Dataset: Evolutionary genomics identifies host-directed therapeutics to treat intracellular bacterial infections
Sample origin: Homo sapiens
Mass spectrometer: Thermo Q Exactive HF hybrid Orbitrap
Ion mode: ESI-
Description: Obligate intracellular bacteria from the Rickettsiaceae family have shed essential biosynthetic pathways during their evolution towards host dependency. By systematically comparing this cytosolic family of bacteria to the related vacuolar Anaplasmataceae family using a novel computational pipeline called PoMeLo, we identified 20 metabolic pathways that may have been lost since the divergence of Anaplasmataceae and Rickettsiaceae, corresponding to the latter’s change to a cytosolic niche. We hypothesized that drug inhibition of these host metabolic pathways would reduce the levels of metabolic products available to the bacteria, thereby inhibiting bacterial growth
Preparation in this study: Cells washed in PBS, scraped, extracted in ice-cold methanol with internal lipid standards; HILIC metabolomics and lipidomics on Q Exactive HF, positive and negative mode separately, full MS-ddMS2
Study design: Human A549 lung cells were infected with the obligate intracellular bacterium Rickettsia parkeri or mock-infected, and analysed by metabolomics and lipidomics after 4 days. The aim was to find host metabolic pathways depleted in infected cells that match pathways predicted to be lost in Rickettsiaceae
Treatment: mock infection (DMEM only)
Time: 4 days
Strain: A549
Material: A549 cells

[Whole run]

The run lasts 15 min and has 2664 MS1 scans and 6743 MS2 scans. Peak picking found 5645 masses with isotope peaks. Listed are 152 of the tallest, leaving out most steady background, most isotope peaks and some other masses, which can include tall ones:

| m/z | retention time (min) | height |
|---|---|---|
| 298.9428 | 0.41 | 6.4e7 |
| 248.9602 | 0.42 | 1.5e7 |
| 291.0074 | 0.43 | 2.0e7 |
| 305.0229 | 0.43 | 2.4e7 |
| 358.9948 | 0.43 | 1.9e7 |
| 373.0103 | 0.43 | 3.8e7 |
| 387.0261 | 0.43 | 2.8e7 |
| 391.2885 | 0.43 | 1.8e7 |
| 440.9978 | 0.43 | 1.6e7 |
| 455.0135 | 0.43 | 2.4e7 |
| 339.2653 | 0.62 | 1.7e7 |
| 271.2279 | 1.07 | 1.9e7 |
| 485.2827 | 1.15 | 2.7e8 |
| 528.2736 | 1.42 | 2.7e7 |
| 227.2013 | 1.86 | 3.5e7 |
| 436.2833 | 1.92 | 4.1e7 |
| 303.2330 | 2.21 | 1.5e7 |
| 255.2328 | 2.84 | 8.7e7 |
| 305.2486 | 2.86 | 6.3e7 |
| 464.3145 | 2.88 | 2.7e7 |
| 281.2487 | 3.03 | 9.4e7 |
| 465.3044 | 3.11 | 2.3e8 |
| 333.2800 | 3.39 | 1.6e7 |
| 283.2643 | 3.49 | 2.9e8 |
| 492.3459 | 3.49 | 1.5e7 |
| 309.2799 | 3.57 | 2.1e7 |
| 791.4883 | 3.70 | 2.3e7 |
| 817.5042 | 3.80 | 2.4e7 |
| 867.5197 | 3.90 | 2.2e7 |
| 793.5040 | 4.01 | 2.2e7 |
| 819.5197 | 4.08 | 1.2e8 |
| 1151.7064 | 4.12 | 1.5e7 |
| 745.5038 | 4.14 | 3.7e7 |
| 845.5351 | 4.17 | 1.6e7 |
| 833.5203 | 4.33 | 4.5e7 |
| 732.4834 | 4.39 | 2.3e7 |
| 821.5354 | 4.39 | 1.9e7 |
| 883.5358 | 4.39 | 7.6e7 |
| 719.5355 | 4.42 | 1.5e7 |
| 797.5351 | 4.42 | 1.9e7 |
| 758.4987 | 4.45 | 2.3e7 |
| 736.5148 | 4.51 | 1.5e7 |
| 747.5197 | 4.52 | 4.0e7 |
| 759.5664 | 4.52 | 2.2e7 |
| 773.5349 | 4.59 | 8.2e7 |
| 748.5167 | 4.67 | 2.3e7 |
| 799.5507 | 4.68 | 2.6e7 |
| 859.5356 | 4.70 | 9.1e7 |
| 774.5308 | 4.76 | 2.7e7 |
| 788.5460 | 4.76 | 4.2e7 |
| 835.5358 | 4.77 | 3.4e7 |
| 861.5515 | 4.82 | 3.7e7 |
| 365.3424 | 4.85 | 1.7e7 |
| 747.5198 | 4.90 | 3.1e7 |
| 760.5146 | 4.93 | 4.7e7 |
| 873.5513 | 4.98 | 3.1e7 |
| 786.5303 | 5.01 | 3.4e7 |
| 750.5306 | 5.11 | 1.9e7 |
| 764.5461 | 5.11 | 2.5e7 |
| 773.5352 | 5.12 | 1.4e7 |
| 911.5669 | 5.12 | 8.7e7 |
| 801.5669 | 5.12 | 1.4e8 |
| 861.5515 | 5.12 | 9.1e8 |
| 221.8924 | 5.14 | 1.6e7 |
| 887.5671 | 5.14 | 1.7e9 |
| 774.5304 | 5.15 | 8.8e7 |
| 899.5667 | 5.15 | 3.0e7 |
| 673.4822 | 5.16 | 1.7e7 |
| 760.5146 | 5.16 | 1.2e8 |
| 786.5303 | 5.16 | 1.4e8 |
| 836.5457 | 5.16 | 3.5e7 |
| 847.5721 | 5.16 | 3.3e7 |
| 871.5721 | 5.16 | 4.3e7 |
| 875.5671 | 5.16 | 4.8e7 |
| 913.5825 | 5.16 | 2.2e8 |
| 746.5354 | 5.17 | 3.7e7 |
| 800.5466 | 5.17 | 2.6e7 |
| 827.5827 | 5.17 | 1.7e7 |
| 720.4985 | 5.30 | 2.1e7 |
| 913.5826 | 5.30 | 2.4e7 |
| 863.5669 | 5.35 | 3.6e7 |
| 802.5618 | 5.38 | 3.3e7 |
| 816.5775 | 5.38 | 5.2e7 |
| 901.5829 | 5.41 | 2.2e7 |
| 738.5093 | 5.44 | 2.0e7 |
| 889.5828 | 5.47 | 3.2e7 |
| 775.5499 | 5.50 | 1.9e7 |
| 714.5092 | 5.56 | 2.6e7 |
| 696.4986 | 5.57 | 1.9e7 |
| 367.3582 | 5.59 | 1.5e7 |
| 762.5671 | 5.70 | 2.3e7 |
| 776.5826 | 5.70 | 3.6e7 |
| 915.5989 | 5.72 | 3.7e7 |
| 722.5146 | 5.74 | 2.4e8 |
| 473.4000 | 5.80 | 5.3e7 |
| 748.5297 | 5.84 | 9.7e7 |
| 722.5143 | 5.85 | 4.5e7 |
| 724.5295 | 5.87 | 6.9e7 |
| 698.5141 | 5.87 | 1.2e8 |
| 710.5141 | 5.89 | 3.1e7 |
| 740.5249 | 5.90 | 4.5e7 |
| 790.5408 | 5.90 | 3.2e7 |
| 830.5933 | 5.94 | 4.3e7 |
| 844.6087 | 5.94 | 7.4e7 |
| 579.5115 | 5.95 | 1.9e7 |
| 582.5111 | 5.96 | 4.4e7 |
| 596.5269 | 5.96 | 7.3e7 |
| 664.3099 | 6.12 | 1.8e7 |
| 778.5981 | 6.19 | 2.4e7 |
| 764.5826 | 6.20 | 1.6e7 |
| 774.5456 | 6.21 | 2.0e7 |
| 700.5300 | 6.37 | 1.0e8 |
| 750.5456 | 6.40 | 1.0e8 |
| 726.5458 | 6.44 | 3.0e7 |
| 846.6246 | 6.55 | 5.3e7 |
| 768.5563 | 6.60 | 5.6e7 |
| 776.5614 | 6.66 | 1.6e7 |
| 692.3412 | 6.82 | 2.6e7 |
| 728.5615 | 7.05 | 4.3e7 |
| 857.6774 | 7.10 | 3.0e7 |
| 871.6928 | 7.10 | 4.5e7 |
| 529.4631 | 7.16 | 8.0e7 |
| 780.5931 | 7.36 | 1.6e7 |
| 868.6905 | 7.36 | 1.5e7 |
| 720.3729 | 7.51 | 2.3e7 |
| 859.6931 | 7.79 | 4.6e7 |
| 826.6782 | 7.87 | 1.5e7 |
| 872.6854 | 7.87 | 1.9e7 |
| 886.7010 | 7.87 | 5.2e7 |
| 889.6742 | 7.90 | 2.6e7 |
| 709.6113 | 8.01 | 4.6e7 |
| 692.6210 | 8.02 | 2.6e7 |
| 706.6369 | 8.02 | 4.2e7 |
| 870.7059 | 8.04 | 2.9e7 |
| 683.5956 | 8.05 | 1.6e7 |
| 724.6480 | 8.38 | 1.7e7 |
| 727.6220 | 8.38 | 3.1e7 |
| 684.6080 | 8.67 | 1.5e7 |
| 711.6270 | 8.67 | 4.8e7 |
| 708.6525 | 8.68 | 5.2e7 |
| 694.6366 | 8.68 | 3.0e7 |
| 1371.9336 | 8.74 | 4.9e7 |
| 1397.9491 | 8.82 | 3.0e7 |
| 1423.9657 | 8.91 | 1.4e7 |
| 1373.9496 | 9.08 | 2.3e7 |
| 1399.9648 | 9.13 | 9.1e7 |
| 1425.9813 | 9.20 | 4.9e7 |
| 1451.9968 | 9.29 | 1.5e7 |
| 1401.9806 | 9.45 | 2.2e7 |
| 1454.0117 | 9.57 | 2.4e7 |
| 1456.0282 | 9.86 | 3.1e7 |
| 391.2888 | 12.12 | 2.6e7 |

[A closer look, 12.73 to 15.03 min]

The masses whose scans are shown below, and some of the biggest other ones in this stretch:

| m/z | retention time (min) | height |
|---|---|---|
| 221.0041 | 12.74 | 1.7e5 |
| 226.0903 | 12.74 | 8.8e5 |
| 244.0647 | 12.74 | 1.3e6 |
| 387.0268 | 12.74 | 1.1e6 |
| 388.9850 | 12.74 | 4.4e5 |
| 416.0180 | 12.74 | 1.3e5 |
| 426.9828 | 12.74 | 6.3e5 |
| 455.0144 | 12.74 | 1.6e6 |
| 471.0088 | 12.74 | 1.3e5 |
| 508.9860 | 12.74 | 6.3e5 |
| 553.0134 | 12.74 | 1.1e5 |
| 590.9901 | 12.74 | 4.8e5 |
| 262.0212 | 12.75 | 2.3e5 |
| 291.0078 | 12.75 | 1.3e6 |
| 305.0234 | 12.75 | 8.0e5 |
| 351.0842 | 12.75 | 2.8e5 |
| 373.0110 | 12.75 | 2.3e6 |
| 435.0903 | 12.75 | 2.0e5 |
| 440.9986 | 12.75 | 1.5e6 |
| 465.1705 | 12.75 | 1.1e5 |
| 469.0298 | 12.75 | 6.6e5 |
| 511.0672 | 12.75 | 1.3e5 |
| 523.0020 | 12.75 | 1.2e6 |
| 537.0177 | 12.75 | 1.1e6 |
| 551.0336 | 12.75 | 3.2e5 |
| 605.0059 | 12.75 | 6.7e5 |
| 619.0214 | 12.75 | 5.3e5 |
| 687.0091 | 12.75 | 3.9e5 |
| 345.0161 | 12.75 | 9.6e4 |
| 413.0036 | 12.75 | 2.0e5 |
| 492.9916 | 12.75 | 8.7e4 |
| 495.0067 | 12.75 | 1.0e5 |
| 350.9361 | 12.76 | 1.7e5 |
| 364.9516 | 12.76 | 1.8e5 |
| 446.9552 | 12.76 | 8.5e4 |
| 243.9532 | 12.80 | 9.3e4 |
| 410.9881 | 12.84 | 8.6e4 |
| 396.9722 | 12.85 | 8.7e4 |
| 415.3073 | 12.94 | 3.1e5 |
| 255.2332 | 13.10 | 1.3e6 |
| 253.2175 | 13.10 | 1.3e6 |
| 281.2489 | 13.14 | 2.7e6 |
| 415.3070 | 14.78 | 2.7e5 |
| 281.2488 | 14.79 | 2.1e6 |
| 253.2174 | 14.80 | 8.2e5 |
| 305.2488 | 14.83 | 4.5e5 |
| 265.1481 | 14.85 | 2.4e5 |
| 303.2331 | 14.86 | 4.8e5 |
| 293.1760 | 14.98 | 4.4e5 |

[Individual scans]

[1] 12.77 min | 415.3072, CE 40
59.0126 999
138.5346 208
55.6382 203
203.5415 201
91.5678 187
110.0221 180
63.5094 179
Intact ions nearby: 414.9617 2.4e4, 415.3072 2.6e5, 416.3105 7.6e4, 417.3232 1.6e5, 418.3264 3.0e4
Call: Tentative composition C23H43O6-. A better scan would help confirm this.

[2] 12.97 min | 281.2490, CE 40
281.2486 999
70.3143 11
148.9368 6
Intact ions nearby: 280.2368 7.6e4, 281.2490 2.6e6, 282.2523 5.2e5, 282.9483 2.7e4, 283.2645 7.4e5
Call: Tentative composition C18H33O2-. A better scan would help confirm this.

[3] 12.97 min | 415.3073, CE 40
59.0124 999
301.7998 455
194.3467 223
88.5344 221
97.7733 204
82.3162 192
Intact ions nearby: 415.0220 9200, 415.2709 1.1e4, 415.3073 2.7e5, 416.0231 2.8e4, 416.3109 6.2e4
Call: Tentative composition C23H43O6-. A better scan would help confirm this. Much of the strong signal is not assigned to this ion.

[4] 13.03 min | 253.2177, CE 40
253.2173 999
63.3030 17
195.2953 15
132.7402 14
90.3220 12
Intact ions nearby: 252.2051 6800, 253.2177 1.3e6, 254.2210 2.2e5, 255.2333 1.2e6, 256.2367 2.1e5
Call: Tentative composition C16H29O2-. A better scan would help confirm this.

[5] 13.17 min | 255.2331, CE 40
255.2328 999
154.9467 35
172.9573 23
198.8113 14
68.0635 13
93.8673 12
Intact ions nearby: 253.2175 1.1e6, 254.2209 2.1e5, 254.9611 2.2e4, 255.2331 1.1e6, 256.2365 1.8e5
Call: Tentative composition C16H31O2-.

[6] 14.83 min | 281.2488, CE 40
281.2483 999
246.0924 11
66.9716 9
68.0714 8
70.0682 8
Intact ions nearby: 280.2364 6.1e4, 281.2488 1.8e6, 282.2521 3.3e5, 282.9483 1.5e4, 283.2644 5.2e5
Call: Tentative composition C18H33O2-.

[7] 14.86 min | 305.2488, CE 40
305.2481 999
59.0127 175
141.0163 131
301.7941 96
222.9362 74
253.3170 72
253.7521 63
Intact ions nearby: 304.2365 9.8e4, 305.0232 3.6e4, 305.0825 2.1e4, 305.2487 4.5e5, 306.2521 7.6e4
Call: Tentative composition C20H33O2-.

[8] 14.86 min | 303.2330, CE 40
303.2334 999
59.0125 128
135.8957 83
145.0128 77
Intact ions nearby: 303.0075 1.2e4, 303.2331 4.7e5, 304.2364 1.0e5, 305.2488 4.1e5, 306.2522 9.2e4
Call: Composition C20H31O2-; not identified further. A better scan would help confirm this.

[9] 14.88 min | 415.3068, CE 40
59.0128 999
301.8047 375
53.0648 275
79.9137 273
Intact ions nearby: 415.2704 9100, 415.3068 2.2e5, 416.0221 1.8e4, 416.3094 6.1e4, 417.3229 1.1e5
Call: Tentative composition C23H43O6-. A better scan would help confirm this.
Assigned peaks:
  59.0128 C2H3O2-

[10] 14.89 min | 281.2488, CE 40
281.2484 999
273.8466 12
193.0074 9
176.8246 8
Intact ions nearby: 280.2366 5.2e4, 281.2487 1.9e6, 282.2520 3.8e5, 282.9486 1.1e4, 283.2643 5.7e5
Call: Tentative composition C18H33O2-.

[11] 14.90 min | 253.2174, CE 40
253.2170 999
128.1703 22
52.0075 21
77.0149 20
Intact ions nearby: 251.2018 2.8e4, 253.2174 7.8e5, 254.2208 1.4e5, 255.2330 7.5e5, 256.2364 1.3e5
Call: Tentative composition C16H29O2-. A better scan would help confirm this.

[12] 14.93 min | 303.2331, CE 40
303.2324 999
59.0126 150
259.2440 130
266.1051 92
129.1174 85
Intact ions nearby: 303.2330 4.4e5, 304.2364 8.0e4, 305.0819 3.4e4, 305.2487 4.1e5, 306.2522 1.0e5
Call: Composition C20H31O2-; not identified further. A better scan would help confirm this.

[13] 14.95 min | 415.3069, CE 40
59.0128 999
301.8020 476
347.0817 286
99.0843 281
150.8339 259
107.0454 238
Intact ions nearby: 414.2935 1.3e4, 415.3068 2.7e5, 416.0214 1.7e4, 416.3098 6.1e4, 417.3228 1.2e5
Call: Tentative composition C23H43O6-. A better scan would help confirm this. Much of the strong signal is not assigned to this ion.

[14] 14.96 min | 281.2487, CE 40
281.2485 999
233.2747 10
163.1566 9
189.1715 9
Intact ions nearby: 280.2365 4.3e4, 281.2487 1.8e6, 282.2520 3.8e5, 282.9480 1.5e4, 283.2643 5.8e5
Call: Tentative composition C18H33O2-. A better scan would help confirm this.

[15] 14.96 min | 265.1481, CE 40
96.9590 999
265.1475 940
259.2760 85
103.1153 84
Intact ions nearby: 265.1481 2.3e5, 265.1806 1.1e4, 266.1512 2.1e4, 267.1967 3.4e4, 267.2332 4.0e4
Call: Tentative composition C12H25O4S-.
Chance of each structure for C12H26O4S [M-H]-:
  Dodecyl sulfate, CCCCCCCCCCCCOS(=O)(=O)O 0.28
  not listed 0.72
Assigned peaks:
  265.1475 C12H25O4S- precursor
  96.9590 HO4S- loss of C12H24

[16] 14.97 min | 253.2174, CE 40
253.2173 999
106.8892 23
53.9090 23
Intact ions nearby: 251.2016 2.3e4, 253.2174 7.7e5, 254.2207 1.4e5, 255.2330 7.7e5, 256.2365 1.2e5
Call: Tentative composition C16H29O2-. A better scan would help confirm this.

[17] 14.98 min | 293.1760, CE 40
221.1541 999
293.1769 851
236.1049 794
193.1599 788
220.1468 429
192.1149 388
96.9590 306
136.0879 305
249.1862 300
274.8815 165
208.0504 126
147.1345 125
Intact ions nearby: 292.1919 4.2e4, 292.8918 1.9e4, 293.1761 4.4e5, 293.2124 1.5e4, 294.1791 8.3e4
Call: Mass differences fit CO2 to 249.1862. Tentative formulas, best first: C17H25O4-, score 0.88. If C17H25O4-: fragments: 249.1862 C16H25O2-, 221.1541 C14H21O2-, 193.1599 C13H21O-. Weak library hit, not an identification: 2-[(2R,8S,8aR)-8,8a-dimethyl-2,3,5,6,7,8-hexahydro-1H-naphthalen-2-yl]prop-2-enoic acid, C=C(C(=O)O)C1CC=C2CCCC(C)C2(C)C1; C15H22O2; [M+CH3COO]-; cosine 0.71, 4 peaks.

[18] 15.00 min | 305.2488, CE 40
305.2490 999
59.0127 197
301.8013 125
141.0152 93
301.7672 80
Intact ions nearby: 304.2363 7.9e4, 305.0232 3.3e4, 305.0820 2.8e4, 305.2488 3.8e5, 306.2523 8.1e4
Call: Tentative composition C20H33O2-.

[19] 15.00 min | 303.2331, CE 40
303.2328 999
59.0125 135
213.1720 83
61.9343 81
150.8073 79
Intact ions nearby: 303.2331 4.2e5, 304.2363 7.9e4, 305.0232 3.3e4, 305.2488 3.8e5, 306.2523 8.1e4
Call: Composition C20H31O2-; not identified further. A better scan would help confirm this.

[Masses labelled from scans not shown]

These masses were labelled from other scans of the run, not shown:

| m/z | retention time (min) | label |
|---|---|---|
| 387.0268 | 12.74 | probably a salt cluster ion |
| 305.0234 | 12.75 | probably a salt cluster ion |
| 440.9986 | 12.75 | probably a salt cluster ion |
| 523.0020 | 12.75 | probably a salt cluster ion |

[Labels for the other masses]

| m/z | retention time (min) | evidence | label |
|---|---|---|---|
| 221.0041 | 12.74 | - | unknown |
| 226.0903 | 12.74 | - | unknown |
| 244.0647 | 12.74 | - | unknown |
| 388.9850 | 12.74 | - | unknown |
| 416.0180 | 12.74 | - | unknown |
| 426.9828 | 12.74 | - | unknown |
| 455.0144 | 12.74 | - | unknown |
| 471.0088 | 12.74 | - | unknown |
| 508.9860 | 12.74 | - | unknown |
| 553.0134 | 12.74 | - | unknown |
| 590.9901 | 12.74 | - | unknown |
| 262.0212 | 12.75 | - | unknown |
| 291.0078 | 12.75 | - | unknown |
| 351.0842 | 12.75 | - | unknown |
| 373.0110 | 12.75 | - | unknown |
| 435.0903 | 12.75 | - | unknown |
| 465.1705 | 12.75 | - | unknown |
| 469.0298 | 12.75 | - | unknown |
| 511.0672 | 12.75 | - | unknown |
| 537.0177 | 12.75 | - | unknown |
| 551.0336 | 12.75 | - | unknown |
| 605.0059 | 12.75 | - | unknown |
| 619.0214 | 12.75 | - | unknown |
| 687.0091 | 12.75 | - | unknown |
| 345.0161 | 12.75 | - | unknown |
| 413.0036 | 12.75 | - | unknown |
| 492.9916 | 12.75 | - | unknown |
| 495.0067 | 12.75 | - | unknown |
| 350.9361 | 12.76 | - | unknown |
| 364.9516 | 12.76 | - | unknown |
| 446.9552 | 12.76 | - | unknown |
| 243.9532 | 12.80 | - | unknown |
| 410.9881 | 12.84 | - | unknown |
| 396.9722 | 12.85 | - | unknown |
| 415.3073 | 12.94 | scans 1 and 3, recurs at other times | tentatively C23H43O6- (perhaps background, or a peak's tail) |
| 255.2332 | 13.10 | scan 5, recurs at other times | tentatively C16H31O2- (perhaps background, or a peak's tail) |
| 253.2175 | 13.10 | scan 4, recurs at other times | tentatively C16H29O2- (perhaps background, or a peak's tail) |
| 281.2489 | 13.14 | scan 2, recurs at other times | tentatively C18H33O2- (perhaps background, or a peak's tail) |
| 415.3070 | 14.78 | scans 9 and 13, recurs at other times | tentatively C23H43O6- (perhaps background, or a peak's tail) |
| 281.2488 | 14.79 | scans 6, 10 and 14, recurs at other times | tentatively C18H33O2- (perhaps background, or a peak's tail) |
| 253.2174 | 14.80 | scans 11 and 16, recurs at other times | tentatively C16H29O2- (perhaps background, or a peak's tail) |
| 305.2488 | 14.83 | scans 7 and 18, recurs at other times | tentatively C20H33O2- (perhaps background, or a peak's tail) |
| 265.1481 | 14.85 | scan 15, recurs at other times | tentatively C12H25O4S- (perhaps background, or a peak's tail) |
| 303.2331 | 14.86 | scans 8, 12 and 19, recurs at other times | probably C20H31O2- (perhaps background, or a peak's tail) |
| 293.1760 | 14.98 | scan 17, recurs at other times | unknown (perhaps background, or a peak's tail) |